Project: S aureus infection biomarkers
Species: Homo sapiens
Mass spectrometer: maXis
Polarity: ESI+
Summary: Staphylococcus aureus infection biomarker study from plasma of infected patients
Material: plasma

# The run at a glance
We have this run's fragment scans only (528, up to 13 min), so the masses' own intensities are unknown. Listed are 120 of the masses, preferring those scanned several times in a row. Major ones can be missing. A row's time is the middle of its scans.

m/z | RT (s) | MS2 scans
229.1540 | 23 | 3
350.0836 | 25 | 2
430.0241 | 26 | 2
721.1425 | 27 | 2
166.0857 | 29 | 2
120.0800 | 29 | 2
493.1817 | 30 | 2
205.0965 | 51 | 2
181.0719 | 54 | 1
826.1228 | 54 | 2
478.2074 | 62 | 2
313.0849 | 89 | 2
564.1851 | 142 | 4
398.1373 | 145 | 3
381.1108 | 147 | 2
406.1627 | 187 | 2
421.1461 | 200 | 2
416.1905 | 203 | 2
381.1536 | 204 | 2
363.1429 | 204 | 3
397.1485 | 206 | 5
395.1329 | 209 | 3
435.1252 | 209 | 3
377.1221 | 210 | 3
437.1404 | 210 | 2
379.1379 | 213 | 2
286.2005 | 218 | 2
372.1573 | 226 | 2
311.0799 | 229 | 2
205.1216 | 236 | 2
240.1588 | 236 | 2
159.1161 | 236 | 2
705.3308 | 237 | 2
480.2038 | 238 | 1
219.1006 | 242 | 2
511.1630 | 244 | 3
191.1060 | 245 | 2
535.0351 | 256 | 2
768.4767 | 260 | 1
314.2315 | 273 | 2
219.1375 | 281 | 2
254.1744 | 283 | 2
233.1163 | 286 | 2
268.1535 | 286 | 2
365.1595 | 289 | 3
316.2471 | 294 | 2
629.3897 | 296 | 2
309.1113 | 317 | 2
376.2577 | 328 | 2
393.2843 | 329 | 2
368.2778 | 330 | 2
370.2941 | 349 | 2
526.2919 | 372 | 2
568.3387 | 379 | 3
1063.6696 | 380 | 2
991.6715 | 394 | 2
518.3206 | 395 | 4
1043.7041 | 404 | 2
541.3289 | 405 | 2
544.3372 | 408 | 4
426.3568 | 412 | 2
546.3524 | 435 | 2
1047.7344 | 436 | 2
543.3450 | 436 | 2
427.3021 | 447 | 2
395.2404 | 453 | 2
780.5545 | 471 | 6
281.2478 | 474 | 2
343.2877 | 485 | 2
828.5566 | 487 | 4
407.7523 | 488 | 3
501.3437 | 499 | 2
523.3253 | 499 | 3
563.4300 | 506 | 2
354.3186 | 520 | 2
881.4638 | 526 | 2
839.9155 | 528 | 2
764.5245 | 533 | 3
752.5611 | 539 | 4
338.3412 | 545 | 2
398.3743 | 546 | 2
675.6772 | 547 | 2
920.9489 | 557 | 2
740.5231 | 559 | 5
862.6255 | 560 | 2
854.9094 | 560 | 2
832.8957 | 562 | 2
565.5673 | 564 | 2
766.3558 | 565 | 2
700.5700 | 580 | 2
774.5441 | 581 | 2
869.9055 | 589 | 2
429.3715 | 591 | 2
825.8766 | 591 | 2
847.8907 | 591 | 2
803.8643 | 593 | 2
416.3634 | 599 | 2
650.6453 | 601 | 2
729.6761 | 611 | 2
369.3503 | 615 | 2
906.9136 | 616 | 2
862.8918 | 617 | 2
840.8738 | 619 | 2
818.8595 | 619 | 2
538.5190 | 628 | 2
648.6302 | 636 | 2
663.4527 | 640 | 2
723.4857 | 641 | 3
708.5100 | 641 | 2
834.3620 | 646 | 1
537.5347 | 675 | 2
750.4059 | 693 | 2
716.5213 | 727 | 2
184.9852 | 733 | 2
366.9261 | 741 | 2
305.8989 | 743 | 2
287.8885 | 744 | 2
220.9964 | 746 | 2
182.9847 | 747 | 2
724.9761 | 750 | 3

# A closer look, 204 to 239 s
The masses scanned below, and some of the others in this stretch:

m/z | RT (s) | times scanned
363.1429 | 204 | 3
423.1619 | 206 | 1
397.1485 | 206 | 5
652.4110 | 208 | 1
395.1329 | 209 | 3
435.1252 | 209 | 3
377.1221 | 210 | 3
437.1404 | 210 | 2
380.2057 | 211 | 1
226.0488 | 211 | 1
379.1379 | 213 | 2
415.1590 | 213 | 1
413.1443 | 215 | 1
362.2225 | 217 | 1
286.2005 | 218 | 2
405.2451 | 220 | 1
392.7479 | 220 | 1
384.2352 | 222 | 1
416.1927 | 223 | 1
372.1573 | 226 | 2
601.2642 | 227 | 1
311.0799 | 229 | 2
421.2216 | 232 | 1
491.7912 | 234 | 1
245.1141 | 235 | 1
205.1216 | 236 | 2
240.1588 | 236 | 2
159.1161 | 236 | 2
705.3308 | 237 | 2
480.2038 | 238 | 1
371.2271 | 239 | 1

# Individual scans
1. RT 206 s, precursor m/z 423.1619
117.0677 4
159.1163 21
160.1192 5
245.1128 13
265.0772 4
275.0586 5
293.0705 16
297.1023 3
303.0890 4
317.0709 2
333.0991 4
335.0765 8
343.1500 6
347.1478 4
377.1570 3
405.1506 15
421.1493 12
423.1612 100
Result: Tentative composition C19H28NaO9+.
Peak formulas, by exact mass: 159.1163 C12H15+; 245.1128 C13H18NaO3+; 343.1500 C18H24NaO5+ (loss of CH4O4); 347.1478 C19H23O6+; 377.1570 C18H26NaO7+ (loss of CH2O2); 405.1506 C19H26NaO8+ (loss of H2O); 423.1612 C19H28NaO9+ precursor

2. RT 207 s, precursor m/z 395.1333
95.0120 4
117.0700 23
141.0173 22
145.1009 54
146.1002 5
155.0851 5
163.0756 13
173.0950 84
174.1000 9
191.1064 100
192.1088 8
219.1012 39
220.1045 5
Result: The ion is C19H23O9+.
Peak formulas, by exact mass: 95.0120 C5H3O2+; 117.0700 C9H9+; 141.0173 C6H5O4+; 145.1009 C11H13+; 155.0851 C12H11+; 163.0756 C10H11O2+; 173.0950 C12H13O+; 191.1064 C12H15O2+; 219.1012 C13H15O3+
Candidates for C19H24O10 [M+H-H2O]+, with the chance of each: CC(Cc1ccc(C(C)C(=O)OC2OC(C(=O)O)C(O)C(O)C2O)cc1)C(=O)O, p=0.17; not listed, p=0.83

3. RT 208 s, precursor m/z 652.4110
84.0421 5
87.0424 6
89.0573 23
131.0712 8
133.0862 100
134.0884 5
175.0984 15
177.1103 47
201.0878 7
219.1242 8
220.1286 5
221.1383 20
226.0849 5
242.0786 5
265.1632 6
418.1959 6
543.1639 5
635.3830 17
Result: Likely HO-PEG14-OH, OCCOCCOCCOCCOCCOCCOCCOCCOCCOCCOCCOCCOCCOCCO (C28H58O15, [M+NH4]+).
Peak formulas, by exact mass: 133.0862 C6H13O3+ (*CCOCCOCCO); 175.0984 C11H13NO+•; 221.1383 C10H21O5+ (*CCOCCOCCOCCOCCO); 226.0849 C14H12NO2+; 265.1632 C12H25O6+ (*CCOCCOCCOCCOCCOCCO); 635.3830 C28H59O15+ (loss of NH3)
Candidates for C28H58O15 [M+NH4]+, with the chance of each: HO-PEG14-OH, OCCOCCOCCOCCOCCOCCOCCOCCOCCOCCOCCOCCOCCOCCO, p=0.82; not listed, p=0.18

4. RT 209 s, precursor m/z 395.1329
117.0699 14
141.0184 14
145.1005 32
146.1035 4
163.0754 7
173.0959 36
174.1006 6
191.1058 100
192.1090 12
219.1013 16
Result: The ion is C19H23O9+.
Peak formulas, by exact mass: 117.0699 C9H9+; 141.0184 C6H5O4+; 145.1005 C11H13+; 163.0754 C10H11O2+; 173.0959 C12H13O+; 191.1058 C12H15O2+; 219.1013 C13H15O3+
Candidates for C19H24O10 [M+H-H2O]+, with the chance of each: CC(Cc1ccc(C(C)C(=O)OC2OC(C(=O)O)C(O)C(O)C2O)cc1)C(=O)O, p=0.30; not listed, p=0.70

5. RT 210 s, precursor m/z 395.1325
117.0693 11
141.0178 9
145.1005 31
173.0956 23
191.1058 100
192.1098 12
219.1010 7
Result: The ion is C19H23O9+.
Peak formulas, by exact mass: 117.0693 C9H9+; 141.0178 C6H5O4+; 145.1005 C11H13+; 173.0956 C12H13O+; 191.1058 C12H15O2+; 219.1010 C13H15O3+
Candidates for C19H24O10 [M+H-H2O]+, with the chance of each: CC(Cc1ccc(C(C)C(=O)OC2OC(C(=O)O)C(O)C(O)C2O)cc1)C(=O)O, p=0.30; not listed, p=0.70

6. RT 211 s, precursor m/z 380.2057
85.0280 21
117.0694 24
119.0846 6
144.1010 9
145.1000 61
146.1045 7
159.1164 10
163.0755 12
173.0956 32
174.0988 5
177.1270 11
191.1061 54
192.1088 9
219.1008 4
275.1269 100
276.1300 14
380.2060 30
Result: The ion is C20H30NO6+.
Peak formulas, by exact mass: 85.0280 C4H5O2+; 117.0694 C9H9+; 119.0846 C9H11+; 144.1010 C7H14NO2+; 145.1000 C11H13+; 159.1164 C12H15+; 163.0755 C10H11O2+; 173.0956 C12H13O+; 177.1270 C12H17O+; 191.1061 C12H15O2+; 219.1008 C13H15O3+; 275.1269 C16H19O4+; 380.2060 C20H30NO6+ precursor

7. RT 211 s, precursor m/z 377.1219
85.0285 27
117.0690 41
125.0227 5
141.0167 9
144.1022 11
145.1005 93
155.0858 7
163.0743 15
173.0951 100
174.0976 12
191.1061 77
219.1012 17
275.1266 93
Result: Tentative composition C19H21O8+.
Peak formulas, by exact mass: 85.0285 C4H5O2+; 117.0690 C9H9+; 125.0227 C6H5O3+; 145.1005 C11H13+; 155.0858 C12H11+; 163.0743 C10H11O2+; 173.0951 C12H13O+; 191.1061 C12H15O2+; 219.1012 C13H15O3+; 275.1266 C16H19O4+

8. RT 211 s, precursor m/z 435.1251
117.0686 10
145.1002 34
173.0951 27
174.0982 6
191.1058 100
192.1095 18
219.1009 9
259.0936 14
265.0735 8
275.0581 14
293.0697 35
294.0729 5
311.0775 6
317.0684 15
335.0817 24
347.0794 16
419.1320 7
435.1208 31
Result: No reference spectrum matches. Formula: undetermined. Mass differences fit C6H8O6 to 259.0936. Low-mass fragments fit 145.1002 C11H13+, 117.0686 C9H9+.

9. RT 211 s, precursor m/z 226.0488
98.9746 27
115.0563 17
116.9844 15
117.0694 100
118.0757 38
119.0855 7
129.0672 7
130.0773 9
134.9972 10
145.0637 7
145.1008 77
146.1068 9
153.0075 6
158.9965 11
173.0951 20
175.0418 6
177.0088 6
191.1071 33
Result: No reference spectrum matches. Formula: undetermined. Low-mass fragments fit 117.0694 C9H9+.

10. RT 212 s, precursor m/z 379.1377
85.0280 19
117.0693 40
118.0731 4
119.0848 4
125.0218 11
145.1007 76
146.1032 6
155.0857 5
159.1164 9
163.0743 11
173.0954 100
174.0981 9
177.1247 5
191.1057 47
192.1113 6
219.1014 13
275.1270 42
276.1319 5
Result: Tentative composition C19H23O8+.
Peak formulas, by exact mass: 85.0280 C4H5O2+; 117.0693 C9H9+; 119.0848 C9H11+; 145.1007 C11H13+; 155.0857 C12H11+; 159.1164 C12H15+; 163.0743 C10H11O2+; 173.0954 C12H13O+; 191.1057 C12H15O2+; 219.1014 C13H15O3+; 275.1270 C16H19O4+

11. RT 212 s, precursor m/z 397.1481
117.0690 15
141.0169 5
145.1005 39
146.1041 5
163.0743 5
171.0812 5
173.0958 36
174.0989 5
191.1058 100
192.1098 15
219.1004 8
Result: Likely formula C19H24O9 ([M+H]+, ion C19H25O9+).
Peak formulas, by exact mass: 117.0690 C9H9+; 141.0169 C6H5O4+; 145.1005 C11H13+; 163.0743 C10H11O2+; 173.0958 C12H13O+; 191.1058 C12H15O2+; 219.1004 C13H15O3+

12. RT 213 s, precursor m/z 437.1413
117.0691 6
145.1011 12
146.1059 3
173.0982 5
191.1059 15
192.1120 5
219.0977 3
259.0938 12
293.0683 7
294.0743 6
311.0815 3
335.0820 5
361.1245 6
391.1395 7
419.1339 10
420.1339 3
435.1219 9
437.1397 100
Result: Tentative composition C19H26NaO10+. This ion alone may not settle the call.

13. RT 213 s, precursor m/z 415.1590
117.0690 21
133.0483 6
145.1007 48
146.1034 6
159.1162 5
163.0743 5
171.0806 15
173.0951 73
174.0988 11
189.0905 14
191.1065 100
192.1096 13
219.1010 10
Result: Tentative composition C19H27O10+.
Peak formulas, by exact mass: 117.0690 C9H9+; 133.0483 C5H9O4+; 145.1007 C11H13+; 159.1162 C12H15+; 163.0743 C10H11O2+; 171.0806 C12H11O+; 173.0951 C12H13O+; 189.0905 C12H13O2+; 191.1065 C12H15O2+; 219.1010 C13H15O3+

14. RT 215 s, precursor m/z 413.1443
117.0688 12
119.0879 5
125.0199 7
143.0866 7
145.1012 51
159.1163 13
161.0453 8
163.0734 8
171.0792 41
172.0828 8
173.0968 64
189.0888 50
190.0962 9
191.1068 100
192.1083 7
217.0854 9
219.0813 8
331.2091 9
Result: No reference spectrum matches. Formula: undetermined. Low-mass fragments fit 159.1163 C12H15+, 145.1012 C11H13+, 117.0688 C9H9+.

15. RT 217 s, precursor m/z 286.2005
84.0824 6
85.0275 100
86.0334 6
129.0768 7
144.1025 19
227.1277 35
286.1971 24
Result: [M+H]+ of CAR 8:1, C15H27NO4 (rule-based lipid annotation). Double-bond position and branching are not determined.
Peak formulas, by exact mass: 85.0275 C4H5O2+; 227.1277 C12H19O4+ (loss of C3H9N); 286.1971 C15H28NO4+ precursor

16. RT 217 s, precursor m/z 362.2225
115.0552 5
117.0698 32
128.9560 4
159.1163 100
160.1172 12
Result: Tentative composition C23H28N3O+.
Peak formulas, by exact mass: 117.0698 C9H9+; 159.1163 C12H15+
Candidates for C23H27N3O [M+H]+, with the chance of each: CC(NC(=O)CN(C)Cc1ccc(C#N)cc1)c1ccc2c(c1)CCCC2, p=0.09; CCCC1c2ccccc2CC1NCCCOc1cccc2nccnc12, p=0.04; not listed, p=0.87

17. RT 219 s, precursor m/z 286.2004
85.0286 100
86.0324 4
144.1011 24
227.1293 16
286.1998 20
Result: The ion is C15H28NO4+. Class: Fatty Acyls.
Peak formulas, by exact mass: 85.0286 C4H5O2+; 144.1011 C7H14NO2+; 286.1998 C15H28NO4+ precursor

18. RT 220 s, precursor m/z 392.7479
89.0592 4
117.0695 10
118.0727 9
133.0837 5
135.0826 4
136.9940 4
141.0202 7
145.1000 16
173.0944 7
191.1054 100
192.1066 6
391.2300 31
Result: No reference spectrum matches. Formula: undetermined. Low-mass fragments fit 145.1000 C11H13+, 117.0695 C9H9+.

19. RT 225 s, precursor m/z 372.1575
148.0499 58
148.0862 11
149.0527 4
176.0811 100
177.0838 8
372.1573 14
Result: Trazodone, C19H22ClN5O, [M+H]+, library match (level 2). SMILES O=c1n(CCCN2CCN(c3cccc(Cl)c3)CC2)nc2ccccn12.
Peak formulas, by exact mass: 148.0499 C7H6N3O+ (*Cn1nc2ccccn2c1=O); 148.0862 C8H10N3+; 176.0811 C9H10N3O+ (*CCCn1nc2ccccn2c1=O); 372.1573 C19H23ClN5O+ precursor

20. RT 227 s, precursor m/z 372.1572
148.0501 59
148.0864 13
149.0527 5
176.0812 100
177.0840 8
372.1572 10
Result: [M+H]+ of Trazodone (C19H22ClN5O); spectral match. O=c1n(CCCN2CCN(c3cccc(Cl)c3)CC2)nc2ccccn12 A positional isomer or stereoisomer could give the same spectrum.
Peak formulas, by exact mass: 148.0501 C7H6N3O+ (*Cn1nc2ccccn2c1=O); 148.0864 C8H10N3+; 176.0812 C9H10N3O+ (*CCCn1nc2ccccn2c1=O); 372.1572 C19H23ClN5O+ precursor

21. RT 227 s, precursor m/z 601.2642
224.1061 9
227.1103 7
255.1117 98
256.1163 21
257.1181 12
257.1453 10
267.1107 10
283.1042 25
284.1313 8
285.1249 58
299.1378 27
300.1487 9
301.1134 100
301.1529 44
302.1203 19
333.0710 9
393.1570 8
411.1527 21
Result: Likely formula C33H36N4O7 ([M+H]+, ion C33H37N4O7+). Class: Tetrapyrroles and derivatives.
Peak formulas, by exact mass: 224.1061 C15H14NO+; 255.1117 C15H15N2O2+; 257.1453 C7H21N4O6+; 267.1107 C16H15N2O2+; 299.1378 C17H19N2O3+; 300.1487 C20H18N3+; 301.1134 C11H17N4O6+; 301.1529 C17H21N2O3+; 302.1203 C11H18N4O6+•; 333.0710 C15H13N2O7+; 393.1570 C26H21N2O2+; 411.1527 C22H23N2O6+

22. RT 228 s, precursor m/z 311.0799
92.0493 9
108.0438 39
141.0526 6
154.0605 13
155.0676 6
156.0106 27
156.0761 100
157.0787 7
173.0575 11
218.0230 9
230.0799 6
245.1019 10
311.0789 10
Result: Likely Sulfadimethoxine, COc1cc(NS(=O)(=O)c2ccc(N)cc2)nc(OC)n1 (C12H14N4O4S, [M+H]+).
Peak formulas, by exact mass: 92.0493 C6H6N+ (*c1ccc(N)cc1); 108.0438 C6H6NO+; 154.0605 C6H8N3O2+ (*Nc1cc(OC)nc(OC)n1); 156.0106 C6H6NO2S+ (*S(=O)(=O)c1ccc(N)cc1); 156.0761 C6H10N3O2+ (*Nc1cc(OC)nc(OC)n1); 173.0575 C9H7N3O+•; 218.0230 C6H8N3O4S+ (*S(=O)(=O)Nc1cc(OC)nc(OC)n1); 245.1019 C12H13N4O2+ (loss of H2O2S); 311.0789 C12H15N4O4S+ precursor
Candidates for C12H14N4O4S [M+H]+, with the chance of each: Sulfadimethoxine, COc1cc(NS(=O)(=O)c2ccc(N)cc2)nc(OC)n1, p=0.79; sulphamoprine, COc1cc(OC)nc(NS(=O)(=O)c2ccc(N)cc2)n1, p=0.09; Sulfadoxine, COc1ncnc(NS(=O)(=O)c2ccc(N)cc2)c1OC, p=0.05; not listed, p=0.07

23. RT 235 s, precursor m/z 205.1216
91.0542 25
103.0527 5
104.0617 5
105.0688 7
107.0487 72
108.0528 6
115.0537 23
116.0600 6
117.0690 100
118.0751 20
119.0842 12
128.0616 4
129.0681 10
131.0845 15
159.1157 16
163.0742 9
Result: The ion is C13H17O2+. Class: Phenylpropanoic acids.
Peak formulas, by exact mass: 91.0542 C7H7+; 105.0688 C8H9+; 107.0487 C7H7O+ (loss of C6H10O); 115.0537 C9H7+ (loss of C4H10O2); 117.0690 C9H9+ (loss of C4H8O2); 119.0842 C9H11+ (loss of C4H6O2); 131.0845 C10H11+ (loss of C3H6O2); 159.1157 C12H15+ (loss of CH2O2); 163.0742 C10H11O2+ (loss of C3H6)

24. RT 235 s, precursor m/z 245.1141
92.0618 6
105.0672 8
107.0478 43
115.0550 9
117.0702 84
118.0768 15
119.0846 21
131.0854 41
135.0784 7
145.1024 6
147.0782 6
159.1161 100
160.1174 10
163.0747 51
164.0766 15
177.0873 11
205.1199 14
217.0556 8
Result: [M+Na]+ of C13H18O3; best candidate, uncertain: 2-Hydroxyibuprofen, CC(C(=O)O)c1ccc(CC(C)(C)O)cc1.
Peak formulas, by exact mass: 107.0478 C7H7O+; 117.0702 C9H9+; 118.0768 C9H10+•; 119.0846 C9H11+; 131.0854 C10H11+; 135.0784 C7H12NaO+; 147.0782 C8H12NaO+ (loss of C5H6O2); 159.1161 C12H15+ (loss of CH3NaO3); 163.0747 C10H11O2+ (loss of C3H7NaO); 177.0873 C9H14NaO2+ (loss of C4H4O)
Candidates for C13H18O3 [M+Na]+, with the chance of each: 2-Hydroxyibuprofen, CC(C(=O)O)c1ccc(CC(C)(C)O)cc1, p=0.59; not listed, p=0.41

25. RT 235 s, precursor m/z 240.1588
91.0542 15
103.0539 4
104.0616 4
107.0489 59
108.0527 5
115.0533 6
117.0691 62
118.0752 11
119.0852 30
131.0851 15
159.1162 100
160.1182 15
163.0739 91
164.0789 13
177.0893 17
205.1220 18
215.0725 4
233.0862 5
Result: Elutes with scan 24, and the two masses fit one molecule, C13H18O3, as [M+Na]+ there and [M+NH4]+ here. C13H18O3, [M+NH4]+: 2-Hydroxyibuprofen or an isomer (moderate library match). CC(C(=O)O)c1ccc(CC(C)(C)O)cc1.
Peak formulas, by exact mass: 91.0542 C7H7+; 107.0489 C7H7O+; 115.0533 C9H7+; 117.0691 C9H9+; 119.0852 C9H11+; 131.0851 C10H11+; 159.1162 C12H15+; 163.0739 C10H11O2+; 205.1220 C13H17O2+ (loss of H2O + NH3)

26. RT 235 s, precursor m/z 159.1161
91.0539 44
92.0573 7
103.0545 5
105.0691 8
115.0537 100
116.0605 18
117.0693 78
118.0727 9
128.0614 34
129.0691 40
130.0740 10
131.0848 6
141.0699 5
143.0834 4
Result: The ion is C12H15+. May be an in-source fragment.
Peak formulas, by exact mass: 91.0539 C7H7+ (loss of C5H8); 103.0545 C8H7+ (loss of C4H8); 105.0691 C8H9+ (loss of C4H6); 115.0537 C9H7+ (loss of C3H8); 117.0693 C9H9+ (loss of C3H6); 129.0691 C10H9+ (loss of C2H6); 131.0848 C10H11+ (loss of C2H4)

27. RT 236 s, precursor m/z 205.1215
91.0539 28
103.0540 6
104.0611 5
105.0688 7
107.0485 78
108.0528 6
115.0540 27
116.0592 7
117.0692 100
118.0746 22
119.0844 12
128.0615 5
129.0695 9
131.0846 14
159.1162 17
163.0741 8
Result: Appears at about the same time as scan 24, and the two masses fit one molecule, C13H18O3, as [M+Na]+ there and [M+H-H2O]+ here. So this ion is probably C13H17O2+.
Peak formulas, by exact mass: 91.0539 C7H7+; 103.0540 C8H7+; 105.0688 C8H9+; 107.0485 C7H7O+ (loss of C6H10O); 115.0540 C9H7+ (loss of C4H10O2); 117.0692 C9H9+ (loss of C4H8O2); 119.0844 C9H11+ (loss of C4H6O2); 129.0695 C10H9+ (loss of C3H8O2); 131.0846 C10H11+ (loss of C3H6O2); 159.1162 C12H15+ (loss of CH2O2); 163.0741 C10H11O2+ (loss of C3H6)

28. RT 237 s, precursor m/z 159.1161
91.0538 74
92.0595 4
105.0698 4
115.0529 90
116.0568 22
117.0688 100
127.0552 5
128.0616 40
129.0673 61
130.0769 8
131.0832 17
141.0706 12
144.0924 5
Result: The ion is C12H15+. May be an in-source fragment.
Peak formulas, by exact mass: 91.0538 C7H7+ (loss of C5H8); 105.0698 C8H9+ (loss of C4H6); 115.0529 C9H7+ (loss of C3H8); 117.0688 C9H9+ (loss of C3H6)

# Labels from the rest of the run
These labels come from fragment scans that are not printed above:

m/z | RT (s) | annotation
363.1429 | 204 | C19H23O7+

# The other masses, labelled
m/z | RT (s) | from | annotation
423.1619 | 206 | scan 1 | tentatively C19H28NaO9+
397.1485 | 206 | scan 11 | probably C19H24O9 [M+H]+
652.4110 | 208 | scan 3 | likely HO-PEG14-OH, C28H58O15 [M+NH4]+, usually a lab contaminant
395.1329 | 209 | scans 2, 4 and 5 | C19H23O9+
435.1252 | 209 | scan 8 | unlabelled
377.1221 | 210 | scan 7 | tentatively C19H21O8+
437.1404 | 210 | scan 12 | tentatively C19H26NaO10+
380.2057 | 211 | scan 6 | C20H30NO6+
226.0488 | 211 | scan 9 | unlabelled
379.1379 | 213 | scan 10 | tentatively C19H23O8+
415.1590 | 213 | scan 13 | tentatively C19H27O10+
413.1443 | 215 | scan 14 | unlabelled
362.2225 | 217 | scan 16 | tentatively C23H28N3O+
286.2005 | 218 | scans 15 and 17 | CAR 8:1, C15H27NO4 [M+H]+
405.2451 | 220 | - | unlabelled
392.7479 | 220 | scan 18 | unlabelled
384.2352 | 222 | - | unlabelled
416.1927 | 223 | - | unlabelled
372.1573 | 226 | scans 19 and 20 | putatively Trazodone, C19H22ClN5O [M+H]+
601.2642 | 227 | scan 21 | probably C33H36N4O7 [M+H]+
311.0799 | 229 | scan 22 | likely Sulfadimethoxine, C12H14N4O4S [M+H]+, often an added standard
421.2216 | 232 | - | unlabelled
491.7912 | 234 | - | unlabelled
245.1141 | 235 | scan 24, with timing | probably [M+Na]+ of the molecule that gives 240.1588 (tentatively 2-Hydroxyibuprofen or an isomer)
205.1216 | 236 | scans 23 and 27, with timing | probably [M+H-H2O]+ of the molecule that gives 240.1588 (tentatively 2-Hydroxyibuprofen or an isomer)
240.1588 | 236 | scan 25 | tentatively 2-Hydroxyibuprofen or an isomer, C13H18O3 [M+NH4]+
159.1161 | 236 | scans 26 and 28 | C12H15+
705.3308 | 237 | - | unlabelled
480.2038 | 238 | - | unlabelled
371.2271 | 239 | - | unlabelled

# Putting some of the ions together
- At 236 s, 3 masses probably come from one molecule, tentatively 2-Hydroxyibuprofen or an isomer (C13H18O3): 240.1588 [M+NH4]+, 245.1141 [M+Na]+ and 205.1216 [M+H-H2O]+.